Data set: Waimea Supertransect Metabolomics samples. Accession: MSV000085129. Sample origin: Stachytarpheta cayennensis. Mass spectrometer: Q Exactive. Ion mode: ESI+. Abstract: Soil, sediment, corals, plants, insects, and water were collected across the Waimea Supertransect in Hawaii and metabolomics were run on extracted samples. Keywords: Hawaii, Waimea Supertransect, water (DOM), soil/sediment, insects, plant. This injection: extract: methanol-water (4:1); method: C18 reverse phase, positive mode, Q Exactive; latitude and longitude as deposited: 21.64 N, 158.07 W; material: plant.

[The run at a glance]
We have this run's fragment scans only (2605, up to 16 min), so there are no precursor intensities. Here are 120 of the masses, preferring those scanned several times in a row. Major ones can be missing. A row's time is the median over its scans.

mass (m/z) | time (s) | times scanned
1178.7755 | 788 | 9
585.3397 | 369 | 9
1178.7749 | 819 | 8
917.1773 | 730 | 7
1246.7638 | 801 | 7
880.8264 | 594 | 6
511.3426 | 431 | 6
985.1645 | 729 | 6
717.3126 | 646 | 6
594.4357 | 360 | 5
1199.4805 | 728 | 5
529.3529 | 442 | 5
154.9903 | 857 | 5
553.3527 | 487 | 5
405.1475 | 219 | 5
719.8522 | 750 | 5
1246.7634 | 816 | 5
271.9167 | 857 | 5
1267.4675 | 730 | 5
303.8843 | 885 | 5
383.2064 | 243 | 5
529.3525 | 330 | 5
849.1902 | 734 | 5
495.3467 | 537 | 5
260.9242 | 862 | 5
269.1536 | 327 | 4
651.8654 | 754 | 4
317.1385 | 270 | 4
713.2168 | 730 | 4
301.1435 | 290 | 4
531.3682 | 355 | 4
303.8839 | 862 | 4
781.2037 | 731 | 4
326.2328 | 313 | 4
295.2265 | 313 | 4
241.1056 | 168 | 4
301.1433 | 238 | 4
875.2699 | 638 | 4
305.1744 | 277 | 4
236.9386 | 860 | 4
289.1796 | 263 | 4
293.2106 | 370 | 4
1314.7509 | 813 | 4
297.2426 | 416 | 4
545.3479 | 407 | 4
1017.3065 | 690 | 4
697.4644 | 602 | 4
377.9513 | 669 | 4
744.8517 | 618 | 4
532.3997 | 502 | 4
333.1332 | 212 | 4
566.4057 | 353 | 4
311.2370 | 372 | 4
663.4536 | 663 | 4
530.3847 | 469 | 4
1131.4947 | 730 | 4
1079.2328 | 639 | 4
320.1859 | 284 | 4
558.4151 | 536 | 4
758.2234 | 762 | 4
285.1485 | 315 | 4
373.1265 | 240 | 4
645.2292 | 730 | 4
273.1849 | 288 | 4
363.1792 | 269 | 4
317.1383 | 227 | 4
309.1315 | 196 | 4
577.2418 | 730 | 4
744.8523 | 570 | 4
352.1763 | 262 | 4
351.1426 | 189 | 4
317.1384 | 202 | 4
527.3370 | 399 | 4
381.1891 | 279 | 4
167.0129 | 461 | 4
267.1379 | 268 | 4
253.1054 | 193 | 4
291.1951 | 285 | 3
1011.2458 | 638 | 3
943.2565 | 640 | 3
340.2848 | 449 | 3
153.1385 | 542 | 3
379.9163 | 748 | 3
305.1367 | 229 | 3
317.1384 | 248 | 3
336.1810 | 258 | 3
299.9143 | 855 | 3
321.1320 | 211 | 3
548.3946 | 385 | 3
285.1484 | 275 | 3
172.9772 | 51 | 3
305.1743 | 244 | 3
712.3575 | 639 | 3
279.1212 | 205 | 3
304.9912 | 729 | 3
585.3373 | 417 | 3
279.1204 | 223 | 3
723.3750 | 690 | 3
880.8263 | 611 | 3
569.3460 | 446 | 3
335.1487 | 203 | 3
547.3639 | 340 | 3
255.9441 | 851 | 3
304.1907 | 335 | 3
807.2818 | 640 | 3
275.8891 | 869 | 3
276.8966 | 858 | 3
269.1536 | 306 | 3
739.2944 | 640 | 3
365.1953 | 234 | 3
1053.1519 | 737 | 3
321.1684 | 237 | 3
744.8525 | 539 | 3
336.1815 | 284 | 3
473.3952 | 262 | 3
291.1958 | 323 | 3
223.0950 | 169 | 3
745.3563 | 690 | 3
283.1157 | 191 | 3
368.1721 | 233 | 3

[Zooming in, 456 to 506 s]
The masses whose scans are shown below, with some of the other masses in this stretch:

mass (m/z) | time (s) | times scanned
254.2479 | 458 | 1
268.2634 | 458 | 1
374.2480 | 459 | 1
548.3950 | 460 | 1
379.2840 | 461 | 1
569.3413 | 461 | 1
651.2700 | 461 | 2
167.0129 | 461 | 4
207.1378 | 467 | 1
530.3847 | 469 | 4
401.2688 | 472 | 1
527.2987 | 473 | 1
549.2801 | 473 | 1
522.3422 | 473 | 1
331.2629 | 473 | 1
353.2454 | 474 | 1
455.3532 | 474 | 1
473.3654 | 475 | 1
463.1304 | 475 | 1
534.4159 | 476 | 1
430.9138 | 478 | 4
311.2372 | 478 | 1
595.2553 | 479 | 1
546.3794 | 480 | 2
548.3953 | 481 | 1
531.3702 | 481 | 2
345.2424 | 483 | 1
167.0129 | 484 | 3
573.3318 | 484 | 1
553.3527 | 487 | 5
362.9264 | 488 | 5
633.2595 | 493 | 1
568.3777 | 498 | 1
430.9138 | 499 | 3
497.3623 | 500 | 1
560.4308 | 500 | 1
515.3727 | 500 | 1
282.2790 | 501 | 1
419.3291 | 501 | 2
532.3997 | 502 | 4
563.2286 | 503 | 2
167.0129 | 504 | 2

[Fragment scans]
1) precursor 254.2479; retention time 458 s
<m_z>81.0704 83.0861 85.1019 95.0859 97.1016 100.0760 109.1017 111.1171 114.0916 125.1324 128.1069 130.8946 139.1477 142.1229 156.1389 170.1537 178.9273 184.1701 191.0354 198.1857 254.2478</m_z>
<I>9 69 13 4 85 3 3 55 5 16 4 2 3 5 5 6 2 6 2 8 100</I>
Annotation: Composition C16H32NO+; not identified further. Confidence 1.00.
Fragment ions:
- 254.2478 precursor
- 198.1857 C12H24NO+ (C4H8 lost)
- 184.1701 C11H22NO+ (C5H10 lost)
- 170.1537 C10H20NO+ (C6H12 lost)
- 156.1389 C9H18NO+ (C7H14 lost)
- 142.1229 C8H16NO+
- 128.1069 C7H14NO+
- 125.1324 C9H17+
- 114.0916 C6H12NO+
- 111.1171 C8H15+
- 100.0760 C5H10NO+
- 97.1016 C7H13+
- 95.0859 C7H11+
- 85.1019 C6H13+
- 83.0861 C6H11+
- 81.0704 C6H9+

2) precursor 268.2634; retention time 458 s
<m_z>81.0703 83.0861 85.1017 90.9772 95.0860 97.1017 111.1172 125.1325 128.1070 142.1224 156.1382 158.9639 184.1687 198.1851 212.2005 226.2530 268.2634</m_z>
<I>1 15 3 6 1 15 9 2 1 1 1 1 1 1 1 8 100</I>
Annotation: C17H34NO+; most likely C17H33NO as [M+H]+. No structure assigned. Confidence 0.82.
Fragment ions:
- 268.2634 precursor
- 226.2530 C15H32N+ (C2H2O lost)
- 212.2005 C13H26NO+ (C4H8 lost)
- 198.1851 C12H24NO+ (C5H10 lost)
- 156.1382 C9H18NO+
- 142.1224 C8H16NO+
- 128.1070 C7H14NO+
- 125.1325 C9H17+
- 111.1172 C8H15+
- 97.1017 C7H13+
- 95.0860 C7H11+
- 85.1017 C6H13+
- 83.0861 C6H11+
- 81.0703 C6H9+

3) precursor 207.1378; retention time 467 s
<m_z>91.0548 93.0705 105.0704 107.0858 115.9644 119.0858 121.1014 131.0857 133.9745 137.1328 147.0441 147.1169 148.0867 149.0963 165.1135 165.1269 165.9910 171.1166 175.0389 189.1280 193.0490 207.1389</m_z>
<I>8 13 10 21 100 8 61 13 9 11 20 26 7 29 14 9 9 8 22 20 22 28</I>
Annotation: Composition C13H19O2+; not identified further. Confidence 1.00.
Candidates for C13H18O2 [M+H]+, with the chance of each:
- CC(=O)CC=C1C(C(C)=O)=CCC1(C)C 5%
- CC1=CCC2(O1)C(C)=CC(=O)CC2(C)C 4%
- 4-Oxo-b-ionone, CC(=O)C=CC1=C(C)C(=O)CCC1(C)C 4%
- other 87%
Fragment ions:
- 207.1389 precursor
- 189.1280 C13H17O+ (H2O lost)
- 171.1166 C13H15+ (2 H2O lost)
- 165.1269 C11H17O+ (C2H2O lost)
- 149.0963 C10H13O+ (C3H6O lost)
- 147.1169 C11H15+ (C2H4O2 lost)
- 137.1328 C10H17+ (C3H2O2 lost)
- 131.0857 C10H11+ (C3H8O2 lost)
- 121.1014 C9H13+ (C4H6O2 lost)
- 119.0858 C9H11+ (C4H8O2 lost)
- 107.0858 C8H11+
- 105.0704 C8H9+
- 93.0705 C7H9+
- 91.0548 C7H7+

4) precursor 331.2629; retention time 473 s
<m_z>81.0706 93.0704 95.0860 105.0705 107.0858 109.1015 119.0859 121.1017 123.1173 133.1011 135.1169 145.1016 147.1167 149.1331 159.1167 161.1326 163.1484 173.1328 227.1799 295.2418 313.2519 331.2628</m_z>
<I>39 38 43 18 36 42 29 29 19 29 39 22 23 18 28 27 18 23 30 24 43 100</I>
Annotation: Composition C22H35O2+; not identified further. Confidence 1.00.
Fragment ions:
- 331.2628 precursor
- 313.2519 C22H33O+ (H2O lost)
- 295.2418 C22H31+ (2 H2O lost)
- 227.1799 C17H23+
- 173.1328 C13H17+
- 163.1484 C12H19+
- 161.1326 C12H17+
- 159.1167 C12H15+
- 149.1331 C11H17+
- 147.1167 C11H15+
- 145.1016 C11H13+
- 135.1169 C10H15+
- 133.1011 C10H13+
- 123.1173 C9H15+
- 121.1017 C9H13+
- 119.0859 C9H11+
- 109.1015 C8H13+
- 107.0858 C8H11+
- 105.0705 C8H9+
- 95.0860 C7H11+
- 93.0704 C7H9+
- 81.0706 C6H9+

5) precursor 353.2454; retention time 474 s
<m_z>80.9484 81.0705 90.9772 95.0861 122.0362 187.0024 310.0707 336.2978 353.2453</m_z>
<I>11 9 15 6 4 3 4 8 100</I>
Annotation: Composition C22H34NaO2+; not identified further. This ion alone may not settle the call.

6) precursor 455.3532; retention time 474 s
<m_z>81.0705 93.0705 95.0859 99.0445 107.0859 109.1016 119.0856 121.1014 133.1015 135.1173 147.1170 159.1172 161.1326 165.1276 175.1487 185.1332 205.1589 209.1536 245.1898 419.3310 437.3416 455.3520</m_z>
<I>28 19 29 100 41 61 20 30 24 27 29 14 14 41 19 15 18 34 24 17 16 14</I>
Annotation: Composition C30H47O3+; not identified further. Confidence 0.99.
Fragment ions:
- 455.3520 precursor
- 437.3416 C30H45O2+ (H2O lost)
- 419.3310 C30H43O+ (2 H2O lost)
- 245.1898 C17H25O+
- 209.1536 C13H21O2+
- 205.1589 C14H21O+
- 185.1332 C14H17+
- 175.1487 C13H19+
- 165.1276 C11H17O+
- 161.1326 C12H17+
- 159.1172 C12H15+
- 147.1170 C11H15+
- 135.1173 C10H15+
- 133.1015 C10H13+
- 121.1014 C9H13+
- 119.0856 C9H11+
- 109.1016 C8H13+
- 107.0859 C8H11+
- 99.0445 C5H7O2+
- 95.0859 C7H11+
- 93.0705 C7H9+
- 81.0705 C6H9+

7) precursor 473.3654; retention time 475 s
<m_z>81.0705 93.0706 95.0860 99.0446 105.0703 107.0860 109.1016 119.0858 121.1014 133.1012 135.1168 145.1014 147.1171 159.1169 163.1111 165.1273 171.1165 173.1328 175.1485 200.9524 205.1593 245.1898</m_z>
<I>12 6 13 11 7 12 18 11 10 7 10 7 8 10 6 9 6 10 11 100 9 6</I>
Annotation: Low-mass fragments fit 173.1328 C13H17+, 171.1165 C13H15+, 159.1169 C12H15+, 147.1171 C11H15+, 145.1014 C11H13+, 135.1168 C10H15+, 133.1012 C10H13+, 121.1014 C9H13+, 119.0858 C9H11+, 109.1016 C8H13+, 107.0860 C8H11+, 105.0703 C8H9+, 99.0446 C5H7O2+, 95.0860 C7H11+, 93.0706 C7H9+, 81.0705 C6H9+.

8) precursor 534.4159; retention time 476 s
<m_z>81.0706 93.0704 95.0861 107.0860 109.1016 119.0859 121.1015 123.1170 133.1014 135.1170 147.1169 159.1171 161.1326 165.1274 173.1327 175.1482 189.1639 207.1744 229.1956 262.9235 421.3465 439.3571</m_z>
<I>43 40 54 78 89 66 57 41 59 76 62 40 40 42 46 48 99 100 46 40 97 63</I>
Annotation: C32H56NO5+; most likely C32H52O5 as [M+NH4]+. No structure assigned. Confidence 0.95. Class: Prenol lipids.
Fragment ions:
- 439.3571 C30H47O2+
- 421.3465 C30H45O+
- 229.1956 C17H25+
- 207.1744 C14H23O+
- 189.1639 C14H21+
- 175.1482 C13H19+
- 173.1327 C13H17+
- 165.1274 C11H17O+
- 161.1326 C12H17+
- 159.1171 C12H15+
- 147.1169 C11H15+
- 135.1170 C10H15+
- 133.1014 C10H13+
- 123.1170 C9H15+
- 121.1015 C9H13+
- 119.0859 C9H11+
- 109.1016 C8H13+
- 107.0860 C8H11+
- 95.0861 C7H11+
- 93.0704 C7H9+
- 81.0706 C6H9+

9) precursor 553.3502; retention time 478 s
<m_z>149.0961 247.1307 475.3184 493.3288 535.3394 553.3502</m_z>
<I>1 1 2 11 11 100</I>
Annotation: C32H50NaO6+; most likely C32H50O6 as [M+Na]+. No structure assigned. This ion alone may not settle the call. Confidence 0.91.
Fragment ions:
- 553.3502 precursor
- 535.3394 C32H48NaO5+ (H2O lost)
- 493.3288 C30H46NaO4+ (C2H4O2 lost)
- 475.3184 C30H44NaO3+ (C2H6O3 lost)
- 247.1307 C13H20NaO3+
- 149.0961 C10H13O+

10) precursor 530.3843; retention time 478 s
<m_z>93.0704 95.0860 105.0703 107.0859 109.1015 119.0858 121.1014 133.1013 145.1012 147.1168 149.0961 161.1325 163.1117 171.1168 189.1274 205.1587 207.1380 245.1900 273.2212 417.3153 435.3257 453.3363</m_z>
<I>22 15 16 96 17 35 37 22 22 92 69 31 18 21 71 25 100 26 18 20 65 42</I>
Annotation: C32H52NO5+; most likely C32H48O5 as [M+NH4]+. No structure assigned. Confidence 0.95.
Fragment ions:
- 453.3363 C30H45O3+ (C2H7NO2 lost)
- 435.3257 C30H43O2+
- 417.3153 C30H41O+
- 273.2212 C19H29O+
- 245.1900 C17H25O+
- 207.1380 C13H19O2+
- 205.1587 C14H21O+
- 189.1274 C13H17O+
- 171.1168 C13H15+
- 163.1117 C11H15O+
- 161.1325 C12H17+
- 149.0961 C10H13O+
- 147.1168 C11H15+
- 145.1012 C11H13+
- 133.1013 C10H13+
- 121.1014 C9H13+
- 119.0858 C9H11+
- 109.1015 C8H13+
- 107.0859 C8H11+
- 105.0703 C8H9+
- 95.0860 C7H11+
- 93.0704 C7H9+

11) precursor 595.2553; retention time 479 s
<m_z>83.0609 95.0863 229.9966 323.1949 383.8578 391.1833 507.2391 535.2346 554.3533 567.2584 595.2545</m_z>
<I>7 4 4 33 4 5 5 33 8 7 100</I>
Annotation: Tentative composition C34H35N4O6+.

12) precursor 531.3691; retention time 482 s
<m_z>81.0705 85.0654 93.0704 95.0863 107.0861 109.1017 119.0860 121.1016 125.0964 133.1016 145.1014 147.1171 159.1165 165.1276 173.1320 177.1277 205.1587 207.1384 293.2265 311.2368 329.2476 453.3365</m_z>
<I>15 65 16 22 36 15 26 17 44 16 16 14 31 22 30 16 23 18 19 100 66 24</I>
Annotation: Tentative composition C32H51O6+. Confidence 0.77.
Fragment ions:
- 453.3365 C30H45O3+ (C2H6O3 lost)
- 329.2476 C22H33O2+
- 311.2368 C22H31O+
- 293.2265 C22H29+
- 207.1384 C13H19O2+
- 205.1587 C14H21O+
- 177.1277 C12H17O+
- 173.1320 C13H17+
- 165.1276 C11H17O+
- 159.1165 C12H15+
- 147.1171 C11H15+
- 145.1014 C11H13+
- 133.1016 C10H13+
- 125.0964 C8H13O+
- 121.1016 C9H13+
- 119.0860 C9H11+
- 109.1017 C8H13+
- 107.0861 C8H11+
- 95.0863 C7H11+
- 93.0704 C7H9+
- 85.0654 C5H9O+
- 81.0705 C6H9+

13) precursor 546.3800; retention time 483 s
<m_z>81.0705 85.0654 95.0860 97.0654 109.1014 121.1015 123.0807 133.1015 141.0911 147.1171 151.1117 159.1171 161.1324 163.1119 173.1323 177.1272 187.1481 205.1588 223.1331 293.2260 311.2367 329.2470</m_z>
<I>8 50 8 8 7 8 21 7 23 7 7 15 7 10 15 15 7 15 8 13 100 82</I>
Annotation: Tentative composition C32H52NO6+. Confidence 0.89.
Fragment ions:
- 329.2470 C22H33O2+
- 311.2367 C22H31O+
- 293.2260 C22H29+
- 223.1331 C13H19O3+
- 205.1588 C14H21O+
- 187.1481 C14H19+
- 177.1272 C12H17O+
- 173.1323 C13H17+
- 163.1119 C11H15O+
- 161.1324 C12H17+
- 159.1171 C12H15+
- 151.1117 C10H15O+
- 147.1171 C11H15+
- 141.0911 C8H13O2+
- 133.1015 C10H13+
- 123.0807 C8H11O+
- 121.1015 C9H13+
- 109.1014 C8H13+
- 97.0654 C6H9O+
- 95.0860 C7H11+
- 85.0654 C5H9O+
- 81.0705 C6H9+

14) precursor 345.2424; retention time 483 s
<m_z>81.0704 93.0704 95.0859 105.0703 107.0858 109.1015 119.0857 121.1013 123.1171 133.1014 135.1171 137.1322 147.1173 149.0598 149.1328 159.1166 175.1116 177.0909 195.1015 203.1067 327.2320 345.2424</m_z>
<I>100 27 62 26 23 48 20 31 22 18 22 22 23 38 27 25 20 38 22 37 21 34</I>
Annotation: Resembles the [M+H]+ spectrum of FA 20:5 ethyl ester (m/z 331.2632); the precursor differs by +O -H2. Likely C22H32O3, observed as [M+H]+. Treat the relationship as a lead only.
Fragment ions:
- 345.2424 precursor
- 203.1067 C13H15O2+
- 177.0909 C11H13O2+
- 175.1116 C12H15O+
- 159.1166 C12H15+
- 149.1328 C11H17+
- 149.0598 C9H9O2+
- 147.1173 C11H15+
- 135.1171 C10H15+
- 133.1014 C10H13+
- 123.1171 C9H15+
- 121.1013 C9H13+
- 119.0857 C9H11+
- 109.1015 C8H13+
- 107.0858 C8H11+
- 105.0703 C8H9+
- 95.0859 C7H11+
- 93.0704 C7H9+
- 81.0704 C6H9+

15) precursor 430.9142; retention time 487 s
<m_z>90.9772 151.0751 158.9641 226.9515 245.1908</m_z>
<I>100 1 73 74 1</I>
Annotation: Likely salt cluster ion. Confidence 0.84.

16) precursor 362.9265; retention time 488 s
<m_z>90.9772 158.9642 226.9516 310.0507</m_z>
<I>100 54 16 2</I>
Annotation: Likely salt cluster ion. Confidence 0.94.

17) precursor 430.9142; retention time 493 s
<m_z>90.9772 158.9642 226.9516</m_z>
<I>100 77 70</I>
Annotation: Likely salt cluster ion. Confidence 0.84.

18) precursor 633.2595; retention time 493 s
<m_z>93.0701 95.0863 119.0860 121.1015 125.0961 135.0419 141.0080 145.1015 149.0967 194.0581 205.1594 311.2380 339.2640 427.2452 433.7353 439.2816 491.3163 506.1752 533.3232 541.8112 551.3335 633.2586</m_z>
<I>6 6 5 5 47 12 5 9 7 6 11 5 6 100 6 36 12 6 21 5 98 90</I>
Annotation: Low-mass fragments fit 149.0967 C10H13O+, 145.1015 C11H13+, 125.0961 C8H13O+, 121.1015 C9H13+, 119.0860 C9H11+, 95.0863 C7H11+, 93.0701 C7H9+.

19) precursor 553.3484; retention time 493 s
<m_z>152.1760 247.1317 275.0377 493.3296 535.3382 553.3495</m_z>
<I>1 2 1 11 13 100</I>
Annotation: Neutral losses: H2O to 535.3382, C2H4O2 to 493.3296.

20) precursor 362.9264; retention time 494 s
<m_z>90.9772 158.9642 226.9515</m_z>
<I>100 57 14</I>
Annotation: Likely salt cluster ion. Confidence 0.94.

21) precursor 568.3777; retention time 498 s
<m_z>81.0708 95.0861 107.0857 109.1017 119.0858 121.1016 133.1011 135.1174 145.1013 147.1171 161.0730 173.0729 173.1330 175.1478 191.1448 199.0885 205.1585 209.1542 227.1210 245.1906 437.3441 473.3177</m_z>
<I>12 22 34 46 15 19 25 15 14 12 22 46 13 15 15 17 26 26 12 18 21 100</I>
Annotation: Low-mass fragments fit 173.1330 C13H17+, 147.1171 C11H15+, 145.1013 C11H13+, 135.1174 C10H15+, 133.1011 C10H13+, 121.1016 C9H13+, 119.0858 C9H11+, 109.1017 C8H13+, 107.0857 C8H11+, 95.0861 C7H11+. Ranked ion formulas (unconfirmed): C31H55NO6P+ 0.23.

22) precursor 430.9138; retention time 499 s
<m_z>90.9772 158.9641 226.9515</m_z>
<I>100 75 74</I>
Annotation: Likely salt cluster ion. Confidence 0.84.

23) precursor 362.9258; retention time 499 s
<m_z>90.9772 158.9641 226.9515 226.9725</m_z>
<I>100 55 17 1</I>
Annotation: Likely salt cluster ion. Confidence 0.94.

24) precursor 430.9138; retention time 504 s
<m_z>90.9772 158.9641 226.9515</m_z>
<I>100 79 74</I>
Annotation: Likely salt cluster ion. Confidence 0.84.

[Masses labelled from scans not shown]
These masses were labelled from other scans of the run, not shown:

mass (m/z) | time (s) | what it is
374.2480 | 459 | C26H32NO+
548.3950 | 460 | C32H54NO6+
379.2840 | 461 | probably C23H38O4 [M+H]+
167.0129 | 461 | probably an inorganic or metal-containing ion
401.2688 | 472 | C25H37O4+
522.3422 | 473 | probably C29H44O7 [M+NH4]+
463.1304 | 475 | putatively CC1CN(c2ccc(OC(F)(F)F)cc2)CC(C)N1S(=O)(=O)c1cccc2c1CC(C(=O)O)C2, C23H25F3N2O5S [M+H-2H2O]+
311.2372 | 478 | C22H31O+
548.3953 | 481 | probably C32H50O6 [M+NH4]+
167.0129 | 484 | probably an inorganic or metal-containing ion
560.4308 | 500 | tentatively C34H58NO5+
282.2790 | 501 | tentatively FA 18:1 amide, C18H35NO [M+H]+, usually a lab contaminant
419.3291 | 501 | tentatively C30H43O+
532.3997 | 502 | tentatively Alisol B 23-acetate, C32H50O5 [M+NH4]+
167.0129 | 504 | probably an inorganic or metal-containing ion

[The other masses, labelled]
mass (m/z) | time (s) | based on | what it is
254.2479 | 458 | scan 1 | C16H32NO+
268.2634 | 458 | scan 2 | probably C17H33NO [M+H]+
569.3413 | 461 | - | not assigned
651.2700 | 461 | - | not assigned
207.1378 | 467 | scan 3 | C13H19O2+
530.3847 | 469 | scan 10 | probably C32H48O5 [M+NH4]+
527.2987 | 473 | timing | probably [M+Na]+ of the molecule that gives 522.3422 (C29H44O7)
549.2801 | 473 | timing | probably [M+2Na-H]+ of the molecule that gives 522.3422 (C29H44O7)
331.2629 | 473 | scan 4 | C22H35O2+
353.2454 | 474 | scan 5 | probably C22H34NaO2+
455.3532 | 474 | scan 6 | C30H47O3+
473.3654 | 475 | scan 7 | not assigned
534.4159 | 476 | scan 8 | probably C32H52O5 [M+NH4]+
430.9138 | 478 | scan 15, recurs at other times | probably a salt cluster ion (perhaps background, or a peak's tail)
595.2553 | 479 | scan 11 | tentatively C34H35N4O6+
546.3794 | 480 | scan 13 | tentatively C32H52NO6+
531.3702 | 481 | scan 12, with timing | probably [M+H]+ of the molecule that gives 548.3953 (C32H50O6)
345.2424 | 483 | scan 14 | probably C22H32O3 [M+H]+
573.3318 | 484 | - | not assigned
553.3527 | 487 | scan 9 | probably C32H50O6 [M+Na]+
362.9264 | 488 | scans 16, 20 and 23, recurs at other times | probably a salt cluster ion (perhaps background, or a peak's tail)
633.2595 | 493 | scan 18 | not assigned
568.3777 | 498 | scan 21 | not assigned
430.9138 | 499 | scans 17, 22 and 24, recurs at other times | probably a salt cluster ion (perhaps background, or a peak's tail)
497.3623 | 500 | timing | probably [M+H-H2O]+ of the molecule that gives 532.3997 (tentatively Alisol B 23-acetate)
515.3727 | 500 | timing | probably [M+H]+ of the molecule that gives 532.3997 (tentatively Alisol B 23-acetate)
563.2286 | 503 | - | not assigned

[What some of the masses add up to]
- At 473 s, 3 masses probably come from one molecule, C29H44O7: 522.3422 [M+NH4]+, 527.2987 [M+Na]+ and 549.2801 [M+2Na-H]+.
- At 481 s, 2 masses probably come from one molecule, C32H50O6: 548.3953 [M+NH4]+ and 531.3702 [M+H]+.
- At 502 s, 3 masses probably come from one molecule, tentatively Alisol B 23-acetate (C32H50O5): 532.3997 [M+NH4]+, 515.3727 [M+H]+ and 497.3623 [M+H-H2O]+.